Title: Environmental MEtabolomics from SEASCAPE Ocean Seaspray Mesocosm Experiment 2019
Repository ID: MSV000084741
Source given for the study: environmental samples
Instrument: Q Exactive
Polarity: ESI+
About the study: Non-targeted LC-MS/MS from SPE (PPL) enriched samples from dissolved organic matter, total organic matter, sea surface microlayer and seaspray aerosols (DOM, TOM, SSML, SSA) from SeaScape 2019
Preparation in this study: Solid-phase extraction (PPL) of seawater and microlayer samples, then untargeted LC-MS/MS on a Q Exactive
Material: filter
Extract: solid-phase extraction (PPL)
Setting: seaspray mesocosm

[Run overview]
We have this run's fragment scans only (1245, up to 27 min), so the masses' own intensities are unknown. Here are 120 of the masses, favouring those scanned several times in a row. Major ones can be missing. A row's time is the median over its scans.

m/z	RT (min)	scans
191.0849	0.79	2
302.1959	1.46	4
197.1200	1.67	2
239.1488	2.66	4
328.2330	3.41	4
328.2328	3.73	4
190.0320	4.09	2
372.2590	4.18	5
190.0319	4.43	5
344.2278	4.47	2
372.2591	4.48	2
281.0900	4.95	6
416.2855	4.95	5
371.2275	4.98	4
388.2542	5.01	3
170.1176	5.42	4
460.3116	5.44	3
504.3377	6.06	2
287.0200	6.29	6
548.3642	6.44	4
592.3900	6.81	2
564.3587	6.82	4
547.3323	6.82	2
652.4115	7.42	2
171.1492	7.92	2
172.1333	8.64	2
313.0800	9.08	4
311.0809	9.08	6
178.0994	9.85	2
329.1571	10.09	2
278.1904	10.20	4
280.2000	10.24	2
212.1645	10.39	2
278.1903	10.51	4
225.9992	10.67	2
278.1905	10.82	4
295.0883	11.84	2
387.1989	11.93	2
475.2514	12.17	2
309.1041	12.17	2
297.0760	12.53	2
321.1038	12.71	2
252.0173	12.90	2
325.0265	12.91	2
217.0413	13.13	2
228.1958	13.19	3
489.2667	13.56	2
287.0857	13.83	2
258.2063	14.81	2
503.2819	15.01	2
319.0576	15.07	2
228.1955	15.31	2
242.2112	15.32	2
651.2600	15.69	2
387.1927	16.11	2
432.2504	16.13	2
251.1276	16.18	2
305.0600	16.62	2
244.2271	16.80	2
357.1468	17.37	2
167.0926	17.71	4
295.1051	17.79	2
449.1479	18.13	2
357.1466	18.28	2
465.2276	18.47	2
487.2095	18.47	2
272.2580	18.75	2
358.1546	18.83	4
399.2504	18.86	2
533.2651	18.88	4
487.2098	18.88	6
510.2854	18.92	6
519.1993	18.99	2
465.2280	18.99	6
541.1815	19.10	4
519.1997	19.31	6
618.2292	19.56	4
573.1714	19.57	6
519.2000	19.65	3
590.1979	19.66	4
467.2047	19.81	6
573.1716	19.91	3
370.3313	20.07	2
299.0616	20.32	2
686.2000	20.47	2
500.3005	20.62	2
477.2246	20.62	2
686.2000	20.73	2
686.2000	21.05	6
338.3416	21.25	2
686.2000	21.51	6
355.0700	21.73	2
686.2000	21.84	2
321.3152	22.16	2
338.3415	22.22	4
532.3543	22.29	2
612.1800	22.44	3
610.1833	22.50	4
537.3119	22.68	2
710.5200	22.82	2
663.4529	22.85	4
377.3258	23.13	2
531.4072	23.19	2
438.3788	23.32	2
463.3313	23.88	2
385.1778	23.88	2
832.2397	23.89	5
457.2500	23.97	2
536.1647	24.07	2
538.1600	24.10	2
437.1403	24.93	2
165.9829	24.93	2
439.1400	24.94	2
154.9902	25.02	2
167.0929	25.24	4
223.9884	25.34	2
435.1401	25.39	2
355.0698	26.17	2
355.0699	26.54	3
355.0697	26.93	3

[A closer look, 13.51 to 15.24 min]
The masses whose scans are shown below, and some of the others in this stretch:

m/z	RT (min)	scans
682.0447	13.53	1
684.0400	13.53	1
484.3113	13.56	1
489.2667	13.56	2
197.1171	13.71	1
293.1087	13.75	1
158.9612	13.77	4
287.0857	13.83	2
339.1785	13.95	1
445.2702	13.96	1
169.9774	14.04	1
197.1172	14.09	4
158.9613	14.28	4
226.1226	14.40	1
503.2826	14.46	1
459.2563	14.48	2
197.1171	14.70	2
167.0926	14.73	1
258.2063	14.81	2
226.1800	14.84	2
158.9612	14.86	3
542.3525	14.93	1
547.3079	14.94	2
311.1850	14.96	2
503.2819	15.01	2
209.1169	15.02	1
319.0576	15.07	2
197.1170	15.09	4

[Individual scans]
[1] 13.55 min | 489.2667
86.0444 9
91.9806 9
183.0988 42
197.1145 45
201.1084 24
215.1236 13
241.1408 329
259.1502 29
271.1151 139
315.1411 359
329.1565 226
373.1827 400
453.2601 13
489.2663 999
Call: C22H42NaO10+; most likely C22H42O10 as [M+Na]+. No structure assigned.
Peak assignments:
- m/z 489.2663 precursor
- m/z 373.1827 C16H30NaO8+ (loss of C6H12O2)
- m/z 329.1565 C14H26NaO7+ (loss of C8H16O3)
- m/z 315.1411 C13H24NaO7+ (loss of C9H18O3)
- m/z 271.1151 C11H20NaO6+
- m/z 259.1502 C11H24NaO5+
- m/z 241.1408 C11H22NaO4+
- m/z 201.1084 C8H18NaO4+
- m/z 197.1145 C9H18NaO3+
- m/z 183.0988 C8H16NaO3+

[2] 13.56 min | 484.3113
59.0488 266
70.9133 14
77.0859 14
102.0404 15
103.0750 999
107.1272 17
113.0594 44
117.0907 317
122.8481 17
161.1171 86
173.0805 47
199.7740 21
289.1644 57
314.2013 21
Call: Appears at about the same time as scan 1, and the two masses fit one molecule, C22H42O10, as [M+Na]+ there and [M+NH4]+ here. So this ion is probably C22H46NO10+.
Peak assignments:
- m/z 173.0805 C8H13O4+
- m/z 161.1171 C8H17O3+
- m/z 117.0907 C6H13O2+
- m/z 113.0594 C6H9O2+
- m/z 103.0750 C5H11O2+
- m/z 59.0488 C3H7O+

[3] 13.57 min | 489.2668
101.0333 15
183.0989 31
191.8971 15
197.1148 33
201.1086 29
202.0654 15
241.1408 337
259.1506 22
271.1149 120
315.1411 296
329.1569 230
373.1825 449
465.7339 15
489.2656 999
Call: C22H42NaO10+; most likely C22H42O10 as [M+Na]+. No structure assigned.
Peak assignments:
- m/z 489.2656 precursor
- m/z 373.1825 C16H30NaO8+ (loss of C6H12O2)
- m/z 329.1569 C14H26NaO7+ (loss of C8H16O3)
- m/z 315.1411 C13H24NaO7+ (loss of C9H18O3)
- m/z 271.1149 C11H20NaO6+
- m/z 259.1506 C11H24NaO5+
- m/z 241.1408 C11H22NaO4+
- m/z 201.1086 C8H18NaO4+
- m/z 197.1148 C9H18NaO3+
- m/z 183.0989 C8H16NaO3+

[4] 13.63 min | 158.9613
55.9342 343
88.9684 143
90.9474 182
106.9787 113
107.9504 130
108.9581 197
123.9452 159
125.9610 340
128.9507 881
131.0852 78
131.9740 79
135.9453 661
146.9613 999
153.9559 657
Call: Reads as salt cluster ion.

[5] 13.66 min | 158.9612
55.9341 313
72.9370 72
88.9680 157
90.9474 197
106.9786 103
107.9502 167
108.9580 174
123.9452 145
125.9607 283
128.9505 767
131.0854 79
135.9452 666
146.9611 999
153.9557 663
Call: Reads as inorganic or metal-containing ion.

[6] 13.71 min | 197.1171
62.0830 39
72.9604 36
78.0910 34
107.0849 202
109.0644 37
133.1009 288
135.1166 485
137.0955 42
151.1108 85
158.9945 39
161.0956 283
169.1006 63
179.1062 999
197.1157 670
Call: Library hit: Loliolide; C11H16O3; [M+H]+; CC1(C)CC(O)CC2(C)OC(=O)C=C12. (Organoheterocyclic compounds > Benzofurans).
Peak assignments:
- m/z 197.1157 precursor
- m/z 179.1062 C11H15O2+ (loss of H2O)
- m/z 161.0956 C11H13O+ (loss of 2 H2O)
- m/z 151.1108 C10H15O+ (loss of CH2O2)
- m/z 137.0955 C9H13O+ (loss of C2H4O2)
- m/z 135.1166 C10H15+ (loss of CH2O3)
- m/z 133.1009 C10H13+ (loss of CH2O2 + H2O)
- m/z 109.0644 C7H9O+ (loss of C4H8O2)
- m/z 107.0849 C8H11+ (loss of C3H6O3)

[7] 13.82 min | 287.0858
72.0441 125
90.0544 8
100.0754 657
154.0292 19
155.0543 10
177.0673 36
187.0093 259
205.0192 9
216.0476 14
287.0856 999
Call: Fragments with one fitting formula: 100.0754 C5H10NO+, 72.0441 C3H6NO+. No confident formula. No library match.

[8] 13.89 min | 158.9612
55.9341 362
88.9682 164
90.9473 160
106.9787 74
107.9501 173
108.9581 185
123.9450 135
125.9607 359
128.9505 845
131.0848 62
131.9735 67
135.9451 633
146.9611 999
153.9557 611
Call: Reads as inorganic or metal-containing ion.

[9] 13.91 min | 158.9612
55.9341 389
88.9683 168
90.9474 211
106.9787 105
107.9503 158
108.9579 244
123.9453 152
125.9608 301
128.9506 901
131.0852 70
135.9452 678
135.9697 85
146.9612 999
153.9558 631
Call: Reads as inorganic or metal-containing ion.

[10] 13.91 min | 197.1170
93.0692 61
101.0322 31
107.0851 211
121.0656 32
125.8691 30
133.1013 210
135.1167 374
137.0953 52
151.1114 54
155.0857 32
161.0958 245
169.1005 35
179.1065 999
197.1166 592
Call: Loliolide, C11H16O3, [M+H]+, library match (level 2). SMILES CC1(C)CC(O)CC2(C)OC(=O)C=C12.
Peak assignments:
- m/z 197.1166 precursor
- m/z 179.1065 C11H15O2+ (loss of H2O)
- m/z 161.0958 C11H13O+ (loss of 2 H2O)
- m/z 151.1114 C10H15O+ (loss of CH2O2)
- m/z 137.0953 C9H13O+ (loss of C2H4O2)
- m/z 135.1167 C10H15+ (loss of CH2O3)
- m/z 133.1013 C10H13+ (loss of CH2O2 + H2O)
- m/z 107.0851 C8H11+ (loss of C3H6O3)
- m/z 93.0692 C7H9+ (loss of C4H8O3)

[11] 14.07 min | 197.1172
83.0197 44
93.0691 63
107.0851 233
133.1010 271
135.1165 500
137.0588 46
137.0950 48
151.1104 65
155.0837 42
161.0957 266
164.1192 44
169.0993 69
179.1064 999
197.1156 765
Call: Putatively Loliolide (C11H16O3, [M+H]+): CC1(C)CC(O)CC2(C)OC(=O)C=C12.
Peak assignments:
- m/z 197.1156 precursor
- m/z 179.1064 C11H15O2+ (loss of H2O)
- m/z 161.0957 C11H13O+ (loss of 2 H2O)
- m/z 137.0950 C9H13O+ (loss of C2H4O2)
- m/z 137.0588 C8H9O2+ (loss of C3H8O)
- m/z 135.1165 C10H15+ (loss of CH2O3)
- m/z 133.1010 C10H13+ (loss of CH2O2 + H2O)
- m/z 107.0851 C8H11+ (loss of C3H6O3)
- m/z 93.0691 C7H9+ (loss of C4H8O3)

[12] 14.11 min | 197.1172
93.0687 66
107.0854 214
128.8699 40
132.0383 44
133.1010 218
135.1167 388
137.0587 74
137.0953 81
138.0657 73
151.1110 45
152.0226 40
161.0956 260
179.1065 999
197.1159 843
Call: Loliolide, C11H16O3, [M+H]+, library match (level 2). SMILES C1(O)CC(C)(C)C2=CC(=O)OC2(C)C1.
Peak assignments:
- m/z 197.1159 precursor
- m/z 179.1065 C11H15O2+ (loss of H2O)
- m/z 161.0956 C11H13O+ (loss of 2 H2O)
- m/z 151.1110 C10H15O+ (loss of CH2O2)
- m/z 137.0953 C9H13O+ (loss of C2H4O2)
- m/z 137.0587 C8H9O2+ (loss of C3H8O)
- m/z 135.1167 C10H15+ (loss of CH2O3)
- m/z 133.1010 C10H13+ (loss of CH2O2 + H2O)
- m/z 107.0854 C8H11+ (loss of C3H6O3)
- m/z 93.0687 C7H9+ (loss of C4H8O3)

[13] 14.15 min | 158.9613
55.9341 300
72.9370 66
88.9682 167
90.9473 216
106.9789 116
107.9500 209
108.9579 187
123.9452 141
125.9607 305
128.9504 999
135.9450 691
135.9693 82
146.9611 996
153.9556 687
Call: Reads as salt cluster ion.

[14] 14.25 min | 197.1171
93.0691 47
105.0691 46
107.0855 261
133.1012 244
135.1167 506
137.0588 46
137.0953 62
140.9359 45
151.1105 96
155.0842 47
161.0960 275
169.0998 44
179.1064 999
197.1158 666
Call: Putatively Loliolide (C11H16O3, [M+H]+): CC1(C)CC(O)CC2(C)OC(=O)C=C12. Belongs to Organoheterocyclic compounds > Benzofurans.
Peak assignments:
- m/z 197.1158 precursor
- m/z 179.1064 C11H15O2+ (loss of H2O)
- m/z 161.0960 C11H13O+ (loss of 2 H2O)
- m/z 151.1105 C10H15O+ (loss of CH2O2)
- m/z 137.0953 C9H13O+ (loss of C2H4O2)
- m/z 137.0588 C8H9O2+ (loss of C3H8O)
- m/z 135.1167 C10H15+ (loss of CH2O3)
- m/z 133.1012 C10H13+ (loss of CH2O2 + H2O)
- m/z 107.0855 C8H11+ (loss of C3H6O3)
- m/z 105.0691 C8H9+ (loss of C3H8O3)
- m/z 93.0691 C7H9+ (loss of C4H8O3)

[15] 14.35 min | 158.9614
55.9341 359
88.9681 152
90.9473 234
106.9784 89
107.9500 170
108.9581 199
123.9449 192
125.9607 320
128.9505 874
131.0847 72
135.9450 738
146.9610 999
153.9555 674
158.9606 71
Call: Reads as salt cluster ion.

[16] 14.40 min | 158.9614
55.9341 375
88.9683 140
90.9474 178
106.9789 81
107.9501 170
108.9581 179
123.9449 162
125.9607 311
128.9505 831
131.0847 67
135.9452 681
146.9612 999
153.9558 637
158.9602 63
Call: Reads as salt cluster ion.

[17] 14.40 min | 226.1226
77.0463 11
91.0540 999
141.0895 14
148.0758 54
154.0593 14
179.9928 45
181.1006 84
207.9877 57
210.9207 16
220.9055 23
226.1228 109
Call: Composition C15H16NO+; not identified further.
Peak assignments:
- m/z 226.1228 precursor
- m/z 181.1006 C14H13+ (loss of CH3NO)
- m/z 148.0758 C9H10NO+ (loss of C6H6)
- m/z 91.0540 C7H7+ (loss of C8H9NO)

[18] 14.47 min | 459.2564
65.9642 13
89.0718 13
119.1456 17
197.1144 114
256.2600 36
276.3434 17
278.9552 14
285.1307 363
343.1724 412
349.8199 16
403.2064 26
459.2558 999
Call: Candidate ion formulas, none certain: C21H40NaO9+, score 0.38. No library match.

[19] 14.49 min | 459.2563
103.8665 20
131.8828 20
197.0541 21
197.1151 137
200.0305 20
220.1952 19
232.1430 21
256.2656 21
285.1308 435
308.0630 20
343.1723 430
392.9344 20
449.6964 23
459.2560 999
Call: No confident formula. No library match.

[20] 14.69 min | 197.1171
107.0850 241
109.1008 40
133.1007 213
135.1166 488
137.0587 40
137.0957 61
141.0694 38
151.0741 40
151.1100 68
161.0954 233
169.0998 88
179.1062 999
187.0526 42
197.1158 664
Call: Tentative: Loliolide (C11H16O3, [M+H]+), C12=CC(=O)OC1(C)CC(O)CC2(C)C, or a close isomer. Class: Organoheterocyclic compounds > Benzofurans.
Peak assignments:
- m/z 197.1158 precursor
- m/z 179.1062 C11H15O2+ (loss of H2O)
- m/z 161.0954 C11H13O+ (loss of 2 H2O)
- m/z 137.0957 C9H13O+ (loss of C2H4O2)
- m/z 137.0587 C8H9O2+ (loss of C3H8O)
- m/z 135.1166 C10H15+ (loss of CH2O3)
- m/z 133.1007 C10H13+ (loss of CH2O2 + H2O)
- m/z 109.1008 C8H13+ (loss of C3H4O3)
- m/z 107.0850 C8H11+ (loss of C3H6O3)

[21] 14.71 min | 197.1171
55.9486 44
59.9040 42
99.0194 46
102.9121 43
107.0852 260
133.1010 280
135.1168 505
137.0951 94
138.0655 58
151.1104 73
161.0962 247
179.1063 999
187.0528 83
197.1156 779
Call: Likely Loliolide, CC1(C)CC(O)CC2(C)OC(=O)C=C12 (C11H16O3, [M+H]+). Class: Benzofurans.
Candidates for C11H16O3 [M+H]+, with the chance of each:
- Loliolide, CC1(C)CC(O)CC2(C)OC(=O)C=C12 82%
- other 18%
Peak assignments:
- m/z 197.1156 precursor
- m/z 179.1063 C11H15O2+ (loss of H2O)
- m/z 161.0962 C11H13O+ (loss of 2 H2O)
- m/z 137.0951 C9H13O+ (loss of C2H4O2)
- m/z 135.1168 C10H15+ (loss of CH2O3)
- m/z 133.1010 C10H13+ (loss of CH2O2 + H2O)
- m/z 107.0852 C8H11+ (loss of C3H6O3)

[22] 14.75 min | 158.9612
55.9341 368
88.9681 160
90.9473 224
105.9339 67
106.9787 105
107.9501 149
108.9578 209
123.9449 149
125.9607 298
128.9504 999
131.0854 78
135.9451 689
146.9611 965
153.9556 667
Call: Reads as inorganic or metal-containing ion.

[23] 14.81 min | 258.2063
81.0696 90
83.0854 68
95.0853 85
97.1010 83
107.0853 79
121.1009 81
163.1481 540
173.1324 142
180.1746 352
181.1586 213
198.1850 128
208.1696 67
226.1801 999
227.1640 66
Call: C14H28NO3+; most likely C14H27NO3 as [M+H]+. No structure assigned.
Candidates for C14H27NO3 [M+H]+, with the chance of each:
- COC(=O)CCCCCCCCCCCC(N)=O (in silico) 9%
- 14-amino-14-oxotetradecanoic acid, NC(=O)CCCCCCCCCCCCC(=O)O (in silico) 3%
- other 88%
Peak assignments:
- m/z 227.1640 C13H23O3+ (loss of CH5N)
- m/z 226.1801 C13H24NO2+ (loss of CH4O)
- m/z 208.1696 C13H22NO+
- m/z 198.1850 C12H24NO+ (loss of C2H4O2)
- m/z 181.1586 C12H21O+ (loss of C2H7NO2)
- m/z 180.1746 C12H22N+ (loss of C2H6O3)
- m/z 173.1324 C13H17+
- m/z 163.1481 C12H19+
- m/z 121.1009 C9H13+
- m/z 107.0853 C8H11+
- m/z 97.1010 C7H13+ (loss of C7H15NO3)
- m/z 95.0853 C7H11+ (loss of C7H17NO3)
- m/z 83.0854 C6H11+ (loss of C8H17NO3)
- m/z 81.0696 C6H9+ (loss of C8H19NO3)

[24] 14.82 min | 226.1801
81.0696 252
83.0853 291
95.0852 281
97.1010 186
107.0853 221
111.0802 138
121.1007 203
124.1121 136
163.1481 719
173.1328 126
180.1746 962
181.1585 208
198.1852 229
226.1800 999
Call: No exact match. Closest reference: Brassylic acid, O=C(O)CCCCCCCCCCCC(=O)O ([M+H-H2O]+ 227.1642), shifted by -0.9840 (+HN -O). That gives C13H24NO2+. Treat the relationship as a lead only.
Peak assignments:
- m/z 226.1800 precursor
- m/z 181.1585 C12H21O+ (loss of CH3NO)
- m/z 180.1746 C12H22N+ (loss of CH2O2)
- m/z 173.1328 C13H17+ (loss of 2 H2O + NH3)
- m/z 163.1481 C12H19+ (loss of CH5NO2)
- m/z 124.1121 C8H14N+ (loss of C5H10O2)
- m/z 121.1007 C9H13+ (loss of C4H11NO2)
- m/z 111.0802 C7H11O+ (loss of C6H13NO)
- m/z 107.0853 C8H11+ (loss of C5H13NO2)
- m/z 97.1010 C7H13+ (loss of C6H11NO2)
- m/z 95.0852 C7H11+ (loss of C6H13NO2)
- m/z 83.0853 C6H11+ (loss of C7H13NO2)
- m/z 81.0696 C6H9+ (loss of C7H15NO2)

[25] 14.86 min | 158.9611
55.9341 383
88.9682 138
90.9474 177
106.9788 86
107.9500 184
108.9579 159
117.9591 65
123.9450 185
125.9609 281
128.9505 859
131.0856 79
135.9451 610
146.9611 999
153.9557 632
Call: Reads as inorganic or metal-containing ion.

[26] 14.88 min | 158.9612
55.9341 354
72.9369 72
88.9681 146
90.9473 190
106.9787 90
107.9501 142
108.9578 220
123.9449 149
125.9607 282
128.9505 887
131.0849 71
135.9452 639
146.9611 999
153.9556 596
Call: Reads as inorganic or metal-containing ion.

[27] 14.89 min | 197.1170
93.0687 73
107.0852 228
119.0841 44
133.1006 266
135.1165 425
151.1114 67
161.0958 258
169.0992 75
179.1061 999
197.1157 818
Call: C11H16O3, seen as [M+H]+. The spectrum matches Loliolide, CC1(C)CC(O)CC2(C)OC(=O)C=C12 (MSI level 2).
Peak assignments:
- m/z 197.1157 precursor
- m/z 179.1061 C11H15O2+ (loss of H2O)
- m/z 161.0958 C11H13O+ (loss of 2 H2O)
- m/z 151.1114 C10H15O+ (loss of CH2O2)
- m/z 135.1165 C10H15+ (loss of CH2O3)
- m/z 133.1006 C10H13+ (loss of CH2O2 + H2O)
- m/z 107.0852 C8H11+ (loss of C3H6O3)
- m/z 93.0687 C7H9+ (loss of C4H8O3)

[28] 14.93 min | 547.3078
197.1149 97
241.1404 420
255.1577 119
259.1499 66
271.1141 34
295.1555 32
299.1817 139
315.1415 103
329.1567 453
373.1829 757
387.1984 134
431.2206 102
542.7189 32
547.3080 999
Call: C25H48NaO11+; most likely C25H48O11 as [M+Na]+. No structure assigned.
Peak assignments:
- m/z 547.3080 precursor
- m/z 387.1984 C17H32NaO8+ (loss of C8H16O3)
- m/z 373.1829 C16H30NaO8+ (loss of C9H18O3)
- m/z 329.1567 C14H26NaO7+
- m/z 315.1415 C13H24NaO7+
- m/z 299.1817 C14H28NaO5+
- m/z 271.1141 C11H20NaO6+
- m/z 255.1577 C14H23O4+
- m/z 241.1404 C11H22NaO4+
- m/z 197.1149 C9H18NaO3+

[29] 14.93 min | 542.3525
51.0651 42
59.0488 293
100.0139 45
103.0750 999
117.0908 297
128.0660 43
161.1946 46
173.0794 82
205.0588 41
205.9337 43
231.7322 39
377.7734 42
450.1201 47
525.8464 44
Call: Elutes with scan 28, and the two masses fit one molecule, C25H48O11, as [M+Na]+ there and [M+NH4]+ here. That would make the ion C25H52NO11+.
Peak assignments:
- m/z 117.0908 C6H13O2+
- m/z 103.0750 C5H11O2+
- m/z 59.0488 C3H7O+

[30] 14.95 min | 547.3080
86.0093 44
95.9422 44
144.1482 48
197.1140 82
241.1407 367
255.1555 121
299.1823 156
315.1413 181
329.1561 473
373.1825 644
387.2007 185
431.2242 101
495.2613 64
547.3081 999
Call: C25H48NaO11+; most likely C25H48O11 as [M+Na]+. No structure assigned.
Peak assignments:
- m/z 547.3081 precursor
- m/z 431.2242 C19H36NaO9+ (loss of C6H12O2)
- m/z 373.1825 C16H30NaO8+ (loss of C9H18O3)
- m/z 329.1561 C14H26NaO7+
- m/z 315.1413 C13H24NaO7+
- m/z 299.1823 C14H28NaO5+
- m/z 255.1555 C12H24NaO4+
- m/z 241.1407 C11H22NaO4+
- m/z 197.1140 C9H18NaO3+

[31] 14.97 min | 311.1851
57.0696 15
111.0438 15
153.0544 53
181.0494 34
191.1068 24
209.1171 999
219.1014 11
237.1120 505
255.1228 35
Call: C17H27O5+; most likely C17H26O5 as [M+H]+. No structure assigned.
Peak assignments:
- m/z 237.1120 C13H17O4+ (loss of C4H10O)
- m/z 209.1171 C12H17O3+ (loss of C5H10O2)
- m/z 153.0544 C8H9O3+ (loss of C9H18O2)

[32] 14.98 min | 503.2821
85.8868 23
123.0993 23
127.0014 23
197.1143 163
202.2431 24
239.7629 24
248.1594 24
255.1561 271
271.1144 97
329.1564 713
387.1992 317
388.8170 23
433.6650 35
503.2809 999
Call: Ion formula probably C23H44NaO10+.
Peak assignments:
- m/z 503.2809 precursor
- m/z 387.1992 C17H32NaO8+ (loss of C6H12O2)
- m/z 329.1564 C14H26NaO7+ (loss of C9H18O3)
- m/z 271.1144 C11H20NaO6+
- m/z 255.1561 C12H24NaO4+
- m/z 197.1143 C9H18NaO3+

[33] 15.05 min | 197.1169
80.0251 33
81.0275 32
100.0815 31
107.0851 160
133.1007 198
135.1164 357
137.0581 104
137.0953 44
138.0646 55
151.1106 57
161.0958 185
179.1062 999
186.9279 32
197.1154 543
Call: Putatively Loliolide (C11H16O3, [M+H]+): CC1(C)CC(O)CC2(C)OC(=O)C=C12.
Peak assignments:
- m/z 197.1154 precursor
- m/z 179.1062 C11H15O2+ (loss of H2O)
- m/z 161.0958 C11H13O+ (loss of 2 H2O)
- m/z 151.1106 C10H15O+ (loss of CH2O2)
- m/z 137.0953 C9H13O+ (loss of C2H4O2)
- m/z 135.1164 C10H15+ (loss of CH2O3)
- m/z 133.1007 C10H13+ (loss of CH2O2 + H2O)
- m/z 107.0851 C8H11+ (loss of C3H6O3)

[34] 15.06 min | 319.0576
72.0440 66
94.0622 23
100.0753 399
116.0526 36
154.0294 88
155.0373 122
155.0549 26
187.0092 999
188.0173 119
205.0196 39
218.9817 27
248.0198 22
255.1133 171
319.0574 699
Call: C10H20N2NaO2S3+; most likely C10H20N2O2S3 as [M+Na]+. No structure assigned.
Candidates for C10H20N2O2S3 [M+Na]+, with the chance of each:
- CCN(CC)C(=O)SSSC(=O)N(CC)CC (in silico) 20%
- other 80%
Peak assignments:
- m/z 319.0574 precursor
- m/z 255.1133 C10H20N2NaO2S+ (loss of S2)
- m/z 188.0173 C5H11NNaOS2+ (loss of C5H9NOS)
- m/z 100.0753 C5H10NO+
- m/z 72.0440 C3H6NO+

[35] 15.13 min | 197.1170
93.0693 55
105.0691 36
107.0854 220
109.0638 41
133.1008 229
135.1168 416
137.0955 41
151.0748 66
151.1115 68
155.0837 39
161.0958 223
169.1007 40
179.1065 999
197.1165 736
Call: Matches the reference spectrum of Loliolide. Formula C11H16O3, ion [M+H]+, structure CC1(C)CC(O)CC2(C)OC(=O)C=C12.
Peak assignments:
- m/z 197.1165 precursor
- m/z 179.1065 C11H15O2+ (loss of H2O)
- m/z 161.0958 C11H13O+ (loss of 2 H2O)
- m/z 151.1115 C10H15O+ (loss of CH2O2)
- m/z 151.0748 C9H11O2+ (loss of C2H6O)
- m/z 137.0955 C9H13O+ (loss of C2H4O2)
- m/z 135.1168 C10H15+ (loss of CH2O3)
- m/z 133.1008 C10H13+ (loss of CH2O2 + H2O)
- m/z 109.0638 C7H9O+ (loss of C4H8O2)
- m/z 107.0854 C8H11+ (loss of C3H6O3)
- m/z 105.0691 C8H9+ (loss of C3H8O3)
- m/z 93.0693 C7H9+ (loss of C4H8O3)

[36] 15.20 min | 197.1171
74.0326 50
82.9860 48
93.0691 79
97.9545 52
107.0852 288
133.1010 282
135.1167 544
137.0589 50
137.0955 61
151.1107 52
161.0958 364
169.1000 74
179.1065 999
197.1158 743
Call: Putatively Loliolide (C11H16O3, [M+H]+): CC1(C)CC(O)CC2(C)OC(=O)C=C12. Belongs to Organoheterocyclic compounds / Benzofurans.
Peak assignments:
- m/z 197.1158 precursor
- m/z 179.1065 C11H15O2+ (loss of H2O)
- m/z 161.0958 C11H13O+ (loss of 2 H2O)
- m/z 151.1107 C10H15O+ (loss of CH2O2)
- m/z 137.0955 C9H13O+ (loss of C2H4O2)
- m/z 137.0589 C8H9O2+ (loss of C3H8O)
- m/z 135.1167 C10H15+ (loss of CH2O3)
- m/z 133.1010 C10H13+ (loss of CH2O2 + H2O)
- m/z 107.0852 C8H11+ (loss of C3H6O3)
- m/z 93.0691 C7H9+ (loss of C4H8O3)

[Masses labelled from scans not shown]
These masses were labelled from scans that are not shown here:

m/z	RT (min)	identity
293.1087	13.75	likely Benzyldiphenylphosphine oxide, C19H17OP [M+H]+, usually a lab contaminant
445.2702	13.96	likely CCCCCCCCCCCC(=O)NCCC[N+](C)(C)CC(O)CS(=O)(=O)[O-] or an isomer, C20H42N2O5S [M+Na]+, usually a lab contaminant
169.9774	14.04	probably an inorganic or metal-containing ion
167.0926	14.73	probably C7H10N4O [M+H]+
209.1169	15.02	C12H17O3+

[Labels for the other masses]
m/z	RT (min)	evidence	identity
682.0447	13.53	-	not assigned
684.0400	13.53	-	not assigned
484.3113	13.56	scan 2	probably C22H42O10 [M+NH4]+
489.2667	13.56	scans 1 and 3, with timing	probably [M+Na]+ of the molecule that gives 484.3113 (C22H42O10)
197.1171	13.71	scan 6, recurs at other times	putatively Loliolide, C11H16O3 [M+H]+ (perhaps background, or a peak's tail)
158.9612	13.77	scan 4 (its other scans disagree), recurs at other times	probably a salt cluster ion (perhaps background, or a peak's tail)
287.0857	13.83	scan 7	not assigned
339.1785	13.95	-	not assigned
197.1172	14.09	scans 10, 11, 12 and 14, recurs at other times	putatively Loliolide, C11H16O3 [M+H]+ (perhaps background, or a peak's tail)
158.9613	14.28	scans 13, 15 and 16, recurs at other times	probably a salt cluster ion (perhaps background, or a peak's tail)
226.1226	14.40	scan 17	C15H16NO+
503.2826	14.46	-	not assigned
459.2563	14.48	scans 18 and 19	not assigned
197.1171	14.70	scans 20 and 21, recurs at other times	likely Loliolide, C11H16O3 [M+H]+ (perhaps background, or a peak's tail)
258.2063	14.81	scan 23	probably C14H27NO3 [M+H]+
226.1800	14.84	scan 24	C13H24NO2+
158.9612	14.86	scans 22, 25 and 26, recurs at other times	probably an inorganic or metal-containing ion (perhaps background, or a peak's tail)
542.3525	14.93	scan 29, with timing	probably [M+NH4]+ of the molecule that gives 547.3079 (C25H48O11)
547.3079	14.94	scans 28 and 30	probably C25H48O11 [M+Na]+
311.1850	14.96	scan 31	probably C17H26O5 [M+H]+
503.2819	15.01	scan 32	tentatively C23H44NaO10+
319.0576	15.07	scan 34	probably C10H20N2O2S3 [M+Na]+
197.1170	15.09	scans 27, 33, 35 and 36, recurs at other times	putatively Loliolide, C11H16O3 [M+H]+ (perhaps background, or a peak's tail)

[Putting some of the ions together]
- At 13.56 min, 2 masses probably come from one molecule, C22H42O10: 484.3113 [M+NH4]+ and 489.2667 [M+Na]+.
- At 14.94 min, 2 masses probably come from one molecule, C25H48O11: 547.3079 [M+Na]+ and 542.3525 [M+NH4]+.